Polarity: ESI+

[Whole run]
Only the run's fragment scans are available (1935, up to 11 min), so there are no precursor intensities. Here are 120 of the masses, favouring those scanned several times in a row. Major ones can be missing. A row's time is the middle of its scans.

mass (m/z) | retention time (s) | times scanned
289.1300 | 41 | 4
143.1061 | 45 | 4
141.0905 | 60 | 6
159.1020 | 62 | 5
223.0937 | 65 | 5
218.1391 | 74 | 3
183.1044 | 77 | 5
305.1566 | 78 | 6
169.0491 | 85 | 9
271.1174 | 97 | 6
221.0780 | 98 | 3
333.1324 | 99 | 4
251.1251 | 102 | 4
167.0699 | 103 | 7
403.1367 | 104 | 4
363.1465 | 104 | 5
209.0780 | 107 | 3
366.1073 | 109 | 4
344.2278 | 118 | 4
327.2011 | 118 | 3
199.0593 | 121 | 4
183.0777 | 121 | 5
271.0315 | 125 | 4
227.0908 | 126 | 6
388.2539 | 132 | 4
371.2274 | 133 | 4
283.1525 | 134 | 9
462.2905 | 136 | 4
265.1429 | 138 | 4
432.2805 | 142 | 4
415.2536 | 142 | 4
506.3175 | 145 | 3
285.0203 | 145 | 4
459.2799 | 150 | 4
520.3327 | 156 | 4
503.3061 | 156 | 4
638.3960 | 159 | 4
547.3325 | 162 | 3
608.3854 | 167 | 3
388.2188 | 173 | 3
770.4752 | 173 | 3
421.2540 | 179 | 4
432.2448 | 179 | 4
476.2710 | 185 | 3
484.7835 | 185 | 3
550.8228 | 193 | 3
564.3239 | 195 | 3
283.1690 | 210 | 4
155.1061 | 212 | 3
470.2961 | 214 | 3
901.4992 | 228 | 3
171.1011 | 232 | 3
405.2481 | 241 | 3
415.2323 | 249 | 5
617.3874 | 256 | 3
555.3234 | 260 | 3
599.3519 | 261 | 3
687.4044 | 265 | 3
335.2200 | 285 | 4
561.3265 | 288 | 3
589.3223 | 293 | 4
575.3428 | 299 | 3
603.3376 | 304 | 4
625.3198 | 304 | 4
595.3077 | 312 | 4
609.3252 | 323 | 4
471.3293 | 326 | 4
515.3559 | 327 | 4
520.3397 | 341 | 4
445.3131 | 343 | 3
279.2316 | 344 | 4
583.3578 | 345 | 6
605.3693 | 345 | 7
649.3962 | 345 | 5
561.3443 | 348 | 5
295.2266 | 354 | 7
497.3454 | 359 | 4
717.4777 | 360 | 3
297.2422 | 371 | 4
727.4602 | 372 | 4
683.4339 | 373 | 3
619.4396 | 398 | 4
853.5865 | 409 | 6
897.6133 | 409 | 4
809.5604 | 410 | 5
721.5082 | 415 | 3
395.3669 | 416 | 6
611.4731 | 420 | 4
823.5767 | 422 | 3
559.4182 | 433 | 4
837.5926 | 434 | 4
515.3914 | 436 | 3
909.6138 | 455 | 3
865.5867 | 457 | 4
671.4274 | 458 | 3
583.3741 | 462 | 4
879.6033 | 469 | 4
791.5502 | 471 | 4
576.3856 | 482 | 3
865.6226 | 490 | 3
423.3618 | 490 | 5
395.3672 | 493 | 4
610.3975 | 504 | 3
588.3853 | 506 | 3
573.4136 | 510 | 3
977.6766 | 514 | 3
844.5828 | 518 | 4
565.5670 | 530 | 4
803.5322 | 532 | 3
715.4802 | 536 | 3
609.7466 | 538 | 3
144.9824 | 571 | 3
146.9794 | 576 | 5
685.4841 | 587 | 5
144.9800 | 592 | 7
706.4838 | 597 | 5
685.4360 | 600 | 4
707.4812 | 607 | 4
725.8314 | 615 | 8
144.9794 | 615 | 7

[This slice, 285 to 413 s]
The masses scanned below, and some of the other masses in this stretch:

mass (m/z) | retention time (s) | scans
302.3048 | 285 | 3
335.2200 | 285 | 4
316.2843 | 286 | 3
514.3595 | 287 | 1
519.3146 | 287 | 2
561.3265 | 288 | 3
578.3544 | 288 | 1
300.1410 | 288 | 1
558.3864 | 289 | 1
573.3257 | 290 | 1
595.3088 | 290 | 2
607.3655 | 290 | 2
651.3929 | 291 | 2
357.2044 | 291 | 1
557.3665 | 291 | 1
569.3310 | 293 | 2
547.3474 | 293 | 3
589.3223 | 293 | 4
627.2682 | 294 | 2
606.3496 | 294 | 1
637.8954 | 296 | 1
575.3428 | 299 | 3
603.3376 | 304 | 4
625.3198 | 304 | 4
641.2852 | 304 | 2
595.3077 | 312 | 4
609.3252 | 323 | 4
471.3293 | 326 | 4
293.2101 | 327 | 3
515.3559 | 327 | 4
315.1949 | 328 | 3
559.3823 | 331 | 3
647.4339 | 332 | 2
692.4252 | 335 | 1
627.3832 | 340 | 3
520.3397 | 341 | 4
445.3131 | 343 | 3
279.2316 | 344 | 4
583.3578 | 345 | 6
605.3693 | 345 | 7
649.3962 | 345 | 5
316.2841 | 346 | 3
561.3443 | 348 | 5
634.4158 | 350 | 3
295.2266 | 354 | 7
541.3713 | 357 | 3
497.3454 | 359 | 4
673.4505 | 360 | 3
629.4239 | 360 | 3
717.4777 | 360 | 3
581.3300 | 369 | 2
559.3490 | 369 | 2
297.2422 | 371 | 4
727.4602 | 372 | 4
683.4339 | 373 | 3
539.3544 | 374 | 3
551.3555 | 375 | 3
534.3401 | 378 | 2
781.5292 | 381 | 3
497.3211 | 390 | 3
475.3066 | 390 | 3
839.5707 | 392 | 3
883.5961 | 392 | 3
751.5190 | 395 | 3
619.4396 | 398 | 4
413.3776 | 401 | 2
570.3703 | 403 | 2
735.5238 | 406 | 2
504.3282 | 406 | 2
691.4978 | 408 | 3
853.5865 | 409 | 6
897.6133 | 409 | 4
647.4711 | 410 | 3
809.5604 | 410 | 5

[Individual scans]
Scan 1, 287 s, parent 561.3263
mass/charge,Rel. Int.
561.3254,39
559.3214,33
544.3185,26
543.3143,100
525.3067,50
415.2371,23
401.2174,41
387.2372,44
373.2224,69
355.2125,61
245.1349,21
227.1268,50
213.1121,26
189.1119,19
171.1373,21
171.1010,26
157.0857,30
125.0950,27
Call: Assigned product ions: 543.3143 C28H47O10+, 227.1268 C12H19O4+. Tentative composition C28H49O11+.

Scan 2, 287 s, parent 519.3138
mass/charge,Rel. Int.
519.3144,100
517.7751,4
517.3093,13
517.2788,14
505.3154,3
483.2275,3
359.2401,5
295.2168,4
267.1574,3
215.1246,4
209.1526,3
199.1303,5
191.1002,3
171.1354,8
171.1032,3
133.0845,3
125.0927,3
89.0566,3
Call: Tentative composition C24H48NaO10+. Another ion of the same compound would help confirm this.

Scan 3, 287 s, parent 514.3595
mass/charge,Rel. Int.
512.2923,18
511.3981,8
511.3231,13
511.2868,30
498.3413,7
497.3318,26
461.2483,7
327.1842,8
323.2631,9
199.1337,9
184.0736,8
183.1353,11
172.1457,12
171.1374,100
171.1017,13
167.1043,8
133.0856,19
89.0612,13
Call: Ion C24H52NO10+, likely [M+NH4]+ of C24H48O10; structure open. A better scan would help confirm this. Estimated probability 0.85.
Chance of each structure for C24H48O10 [M+NH4]+: 0.34 CCCCCCCC(=O)OCCOCCOCCOCCOCCOCCOCCOCCO; 0.19 CCCCC(CC)C(=O)OCCOCCOCCOCCOCCOCCOCCOCCO; 0.47 other

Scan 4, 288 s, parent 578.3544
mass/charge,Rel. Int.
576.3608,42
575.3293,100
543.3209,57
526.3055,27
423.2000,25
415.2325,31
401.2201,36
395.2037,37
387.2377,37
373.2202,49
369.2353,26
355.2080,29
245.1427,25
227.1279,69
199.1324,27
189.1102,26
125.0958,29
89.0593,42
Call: Composition C28H52NO11+; not identified further. A better scan would help confirm this.

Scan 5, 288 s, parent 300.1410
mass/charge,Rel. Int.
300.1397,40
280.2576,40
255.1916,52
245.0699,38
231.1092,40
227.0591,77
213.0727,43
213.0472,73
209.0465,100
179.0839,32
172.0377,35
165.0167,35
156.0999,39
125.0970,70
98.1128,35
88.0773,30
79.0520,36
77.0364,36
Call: No annotation.

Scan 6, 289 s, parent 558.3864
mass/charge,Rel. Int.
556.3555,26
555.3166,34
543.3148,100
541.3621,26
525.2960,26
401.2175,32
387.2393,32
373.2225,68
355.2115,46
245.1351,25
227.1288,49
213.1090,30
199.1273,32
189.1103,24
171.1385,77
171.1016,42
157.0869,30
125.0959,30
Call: Composition C26H56NO11+; not identified further. A better scan would help confirm this. Much of the strong signal is not assigned to this ion.

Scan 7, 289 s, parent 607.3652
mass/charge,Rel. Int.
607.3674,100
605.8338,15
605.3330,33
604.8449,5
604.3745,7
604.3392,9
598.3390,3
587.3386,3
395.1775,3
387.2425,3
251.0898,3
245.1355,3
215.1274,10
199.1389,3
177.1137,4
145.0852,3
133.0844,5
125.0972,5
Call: Tentative composition C28H56NaO12+. Another ion of the same compound would help confirm this.

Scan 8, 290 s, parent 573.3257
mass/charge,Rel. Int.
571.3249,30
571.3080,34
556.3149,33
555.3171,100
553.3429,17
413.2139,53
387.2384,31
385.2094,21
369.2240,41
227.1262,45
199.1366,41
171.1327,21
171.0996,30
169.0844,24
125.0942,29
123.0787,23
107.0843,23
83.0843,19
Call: No annotation.

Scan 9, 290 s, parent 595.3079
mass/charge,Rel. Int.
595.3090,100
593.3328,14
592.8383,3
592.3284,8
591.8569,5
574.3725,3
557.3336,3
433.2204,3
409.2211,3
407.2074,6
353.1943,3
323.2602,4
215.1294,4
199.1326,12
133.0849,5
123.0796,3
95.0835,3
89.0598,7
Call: Tentative composition C29H48NaO11+. Another ion of the same compound would help confirm this.

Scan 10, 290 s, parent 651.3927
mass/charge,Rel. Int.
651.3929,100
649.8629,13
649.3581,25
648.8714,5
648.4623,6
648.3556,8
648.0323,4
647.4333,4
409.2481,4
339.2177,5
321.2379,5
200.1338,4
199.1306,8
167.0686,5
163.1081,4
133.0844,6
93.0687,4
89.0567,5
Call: Tentative composition C36H59O8S+. A better scan would help confirm this.

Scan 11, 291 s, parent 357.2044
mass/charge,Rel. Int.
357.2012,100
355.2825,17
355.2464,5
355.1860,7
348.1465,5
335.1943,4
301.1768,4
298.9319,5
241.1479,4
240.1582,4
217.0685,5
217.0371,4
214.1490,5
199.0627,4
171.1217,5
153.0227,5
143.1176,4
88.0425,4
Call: Tentative composition C20H30NaO4+. A better scan would help confirm this.

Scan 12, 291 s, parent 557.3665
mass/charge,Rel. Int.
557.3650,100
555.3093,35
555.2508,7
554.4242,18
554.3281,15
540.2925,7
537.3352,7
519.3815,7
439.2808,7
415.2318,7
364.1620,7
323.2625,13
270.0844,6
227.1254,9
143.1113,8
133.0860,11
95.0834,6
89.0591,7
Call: By mass alone: 133.0860 C6H13O3+, 89.0591 C4H9O2+.

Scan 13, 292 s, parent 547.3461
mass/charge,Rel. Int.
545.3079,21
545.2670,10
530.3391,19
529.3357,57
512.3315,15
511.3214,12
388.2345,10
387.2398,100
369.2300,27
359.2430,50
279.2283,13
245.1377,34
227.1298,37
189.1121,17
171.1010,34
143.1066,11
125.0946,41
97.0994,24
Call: Tentative composition C28H51O10+. A better scan would help confirm this.

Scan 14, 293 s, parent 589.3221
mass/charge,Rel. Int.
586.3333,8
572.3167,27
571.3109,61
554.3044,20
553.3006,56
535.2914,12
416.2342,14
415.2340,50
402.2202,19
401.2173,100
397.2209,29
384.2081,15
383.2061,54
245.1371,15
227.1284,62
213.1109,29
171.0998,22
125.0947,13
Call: Composition C29H49O12+; not identified further. Estimated probability 0.96. Class: Glycerolipids. A better scan would help confirm this.

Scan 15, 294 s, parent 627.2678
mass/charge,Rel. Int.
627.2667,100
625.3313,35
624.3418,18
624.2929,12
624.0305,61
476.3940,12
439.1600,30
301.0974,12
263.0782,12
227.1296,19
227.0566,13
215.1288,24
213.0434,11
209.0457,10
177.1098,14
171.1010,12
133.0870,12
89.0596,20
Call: By mass alone: 171.1010 C9H15O3+, 89.0596 C4H9O2+.

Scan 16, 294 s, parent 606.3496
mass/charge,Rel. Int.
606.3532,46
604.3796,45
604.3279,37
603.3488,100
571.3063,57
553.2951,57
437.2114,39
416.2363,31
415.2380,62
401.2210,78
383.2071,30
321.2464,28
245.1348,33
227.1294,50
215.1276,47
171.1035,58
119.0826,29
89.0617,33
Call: Composition C29H52NO12+; not identified further. A better scan would help confirm this.

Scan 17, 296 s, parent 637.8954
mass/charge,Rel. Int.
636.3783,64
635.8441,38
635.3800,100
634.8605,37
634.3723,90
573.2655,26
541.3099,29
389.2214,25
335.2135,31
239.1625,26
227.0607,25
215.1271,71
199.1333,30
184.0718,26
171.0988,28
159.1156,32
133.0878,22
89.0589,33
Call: By mass alone: 159.1156 C12H15+, 89.0589 C4H9O2+.

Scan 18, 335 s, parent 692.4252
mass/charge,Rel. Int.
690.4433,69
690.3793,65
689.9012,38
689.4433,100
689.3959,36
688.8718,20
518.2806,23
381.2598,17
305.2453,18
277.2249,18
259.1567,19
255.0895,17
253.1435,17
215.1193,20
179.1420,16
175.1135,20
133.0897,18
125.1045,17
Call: Unassigned.

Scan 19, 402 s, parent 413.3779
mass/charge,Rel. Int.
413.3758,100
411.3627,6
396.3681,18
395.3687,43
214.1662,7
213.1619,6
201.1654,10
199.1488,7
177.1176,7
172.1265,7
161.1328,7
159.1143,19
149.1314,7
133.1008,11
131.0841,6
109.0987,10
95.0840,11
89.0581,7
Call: Composition C29H49O+; not identified further.

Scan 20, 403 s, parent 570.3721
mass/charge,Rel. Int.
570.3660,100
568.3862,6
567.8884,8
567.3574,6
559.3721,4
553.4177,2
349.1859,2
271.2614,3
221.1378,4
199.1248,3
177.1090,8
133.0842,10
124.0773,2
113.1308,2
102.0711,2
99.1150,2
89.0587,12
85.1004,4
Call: By mass alone: 89.0587 C4H9O2+, 85.1004 C6H13+.

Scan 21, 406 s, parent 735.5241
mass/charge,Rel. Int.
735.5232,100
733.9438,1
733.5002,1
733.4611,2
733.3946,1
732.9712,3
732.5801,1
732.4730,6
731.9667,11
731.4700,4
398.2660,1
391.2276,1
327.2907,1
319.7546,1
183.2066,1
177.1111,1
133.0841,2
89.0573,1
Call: Tentative composition C37H76NaO12+. Another ion of the same compound would help confirm this.

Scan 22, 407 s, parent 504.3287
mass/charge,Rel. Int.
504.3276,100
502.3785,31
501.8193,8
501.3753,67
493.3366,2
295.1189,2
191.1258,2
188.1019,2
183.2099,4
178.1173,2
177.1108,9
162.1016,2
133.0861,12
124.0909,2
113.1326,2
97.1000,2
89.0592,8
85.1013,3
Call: By mass alone: 133.0861 C6H13O3+, 89.0592 C4H9O2+.

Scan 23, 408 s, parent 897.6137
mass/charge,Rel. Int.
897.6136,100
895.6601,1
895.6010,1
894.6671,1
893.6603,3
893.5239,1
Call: Tentative composition C44H90NaO16+. Another ion of the same compound would help confirm this.

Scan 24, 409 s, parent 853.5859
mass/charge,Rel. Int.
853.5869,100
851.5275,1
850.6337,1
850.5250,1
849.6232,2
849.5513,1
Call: Tentative composition C42H86NaO15+. Another ion of the same compound would help confirm this.

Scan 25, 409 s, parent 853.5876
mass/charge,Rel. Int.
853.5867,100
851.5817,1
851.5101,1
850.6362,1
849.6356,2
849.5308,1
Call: Tentative composition C42H86NaO15+. Another ion of the same compound would help confirm this.

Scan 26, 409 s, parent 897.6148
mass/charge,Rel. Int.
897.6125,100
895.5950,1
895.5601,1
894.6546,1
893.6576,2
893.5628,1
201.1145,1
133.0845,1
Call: Tentative composition C44H90NaO16+. Another ion of the same compound would help confirm this.

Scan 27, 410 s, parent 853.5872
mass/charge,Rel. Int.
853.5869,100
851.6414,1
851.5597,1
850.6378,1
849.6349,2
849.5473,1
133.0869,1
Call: Tentative composition C42H86NaO15+. Another ion of the same compound would help confirm this.

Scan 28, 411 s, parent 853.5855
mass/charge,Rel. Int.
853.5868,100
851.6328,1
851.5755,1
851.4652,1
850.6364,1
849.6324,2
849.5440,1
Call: Tentative composition C42H86NaO15+. Another ion of the same compound would help confirm this.

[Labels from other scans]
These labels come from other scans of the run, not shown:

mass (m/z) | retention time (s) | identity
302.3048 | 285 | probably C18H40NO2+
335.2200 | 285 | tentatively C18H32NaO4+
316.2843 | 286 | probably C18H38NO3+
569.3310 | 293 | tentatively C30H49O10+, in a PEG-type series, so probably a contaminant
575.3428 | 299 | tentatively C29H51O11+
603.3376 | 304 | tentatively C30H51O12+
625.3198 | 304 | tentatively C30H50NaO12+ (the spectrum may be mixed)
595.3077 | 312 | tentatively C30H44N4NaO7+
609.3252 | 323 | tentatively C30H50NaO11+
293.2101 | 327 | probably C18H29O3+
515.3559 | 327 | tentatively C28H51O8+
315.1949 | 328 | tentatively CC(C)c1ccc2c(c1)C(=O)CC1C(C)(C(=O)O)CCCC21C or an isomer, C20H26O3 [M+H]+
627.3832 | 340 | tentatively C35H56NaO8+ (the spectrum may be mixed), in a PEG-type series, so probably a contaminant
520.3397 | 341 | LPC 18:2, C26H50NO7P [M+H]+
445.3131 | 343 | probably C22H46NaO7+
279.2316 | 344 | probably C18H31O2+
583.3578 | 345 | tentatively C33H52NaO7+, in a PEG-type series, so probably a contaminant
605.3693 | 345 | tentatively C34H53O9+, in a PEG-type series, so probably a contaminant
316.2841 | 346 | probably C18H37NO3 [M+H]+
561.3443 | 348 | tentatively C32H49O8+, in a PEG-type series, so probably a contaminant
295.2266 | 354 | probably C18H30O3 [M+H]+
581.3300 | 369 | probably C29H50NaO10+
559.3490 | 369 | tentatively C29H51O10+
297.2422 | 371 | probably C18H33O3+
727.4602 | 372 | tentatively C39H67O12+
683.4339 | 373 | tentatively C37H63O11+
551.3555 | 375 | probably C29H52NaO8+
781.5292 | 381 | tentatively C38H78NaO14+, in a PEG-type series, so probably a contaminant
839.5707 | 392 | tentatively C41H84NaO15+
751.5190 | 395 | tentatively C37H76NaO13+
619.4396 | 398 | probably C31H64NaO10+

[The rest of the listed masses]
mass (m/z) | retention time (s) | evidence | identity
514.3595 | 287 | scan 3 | probably C24H48O10 [M+NH4]+
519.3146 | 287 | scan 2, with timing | probably [M+Na]+ of the molecule that gives 514.3595 (C24H48O10)
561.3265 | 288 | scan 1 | tentatively C28H49O11+
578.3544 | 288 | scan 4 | probably C28H52NO11+
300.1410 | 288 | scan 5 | unassigned
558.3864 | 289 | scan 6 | probably C26H56NO11+ (the spectrum may be mixed)
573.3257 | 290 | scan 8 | unassigned
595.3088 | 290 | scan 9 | tentatively C29H48NaO11+
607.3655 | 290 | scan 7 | tentatively C28H56NaO12+
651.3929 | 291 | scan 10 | tentatively C36H59O8S+
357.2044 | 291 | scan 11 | tentatively C20H30NaO4+
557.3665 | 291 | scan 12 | unassigned
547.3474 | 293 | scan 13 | tentatively C28H51O10+
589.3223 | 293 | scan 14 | probably C29H49O12+
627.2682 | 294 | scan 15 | unassigned
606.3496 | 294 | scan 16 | probably C29H52NO12+
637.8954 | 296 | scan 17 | unassigned
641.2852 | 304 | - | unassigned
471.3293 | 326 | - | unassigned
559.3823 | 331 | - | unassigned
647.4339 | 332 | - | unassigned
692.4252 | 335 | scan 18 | unassigned
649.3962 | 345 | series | likely an ethoxylated polymer, one of a series 44.026 Da apart in neutral mass
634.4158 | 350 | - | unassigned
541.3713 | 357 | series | likely an ethoxylated polymer, one of a series 44.026 Da apart in neutral mass
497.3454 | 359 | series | likely an ethoxylated polymer, one of a series 44.026 Da apart in neutral mass
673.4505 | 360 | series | likely an ethoxylated polymer, one of a series 44.026 Da apart in neutral mass
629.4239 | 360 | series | likely an ethoxylated polymer, one of a series 44.026 Da apart in neutral mass
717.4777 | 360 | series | likely an ethoxylated polymer, one of a series 44.026 Da apart in neutral mass
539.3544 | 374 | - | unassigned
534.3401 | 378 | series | likely an ethoxylated polymer, one of a series 44.026 Da apart in neutral mass
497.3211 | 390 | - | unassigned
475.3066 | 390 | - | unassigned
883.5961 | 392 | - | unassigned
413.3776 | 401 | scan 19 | probably C29H49O+
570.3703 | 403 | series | likely an ethoxylated polymer, one of a series 44.026 Da apart in neutral mass
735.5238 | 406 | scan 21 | tentatively C37H76NaO12+, in a PEG-type series, so probably a contaminant
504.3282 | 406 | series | likely an ethoxylated polymer, one of a series 44.026 Da apart in neutral mass
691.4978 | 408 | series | likely an ethoxylated polymer, one of a series 44.026 Da apart in neutral mass
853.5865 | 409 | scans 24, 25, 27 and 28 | tentatively C42H86NaO15+
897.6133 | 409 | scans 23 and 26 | tentatively C44H90NaO16+
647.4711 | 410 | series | likely an ethoxylated polymer, one of a series 44.026 Da apart in neutral mass
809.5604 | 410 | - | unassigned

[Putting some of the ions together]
- At 287 s, 2 masses probably come from one molecule, C24H48O10: 514.3595 [M+NH4]+ and 519.3146 [M+Na]+.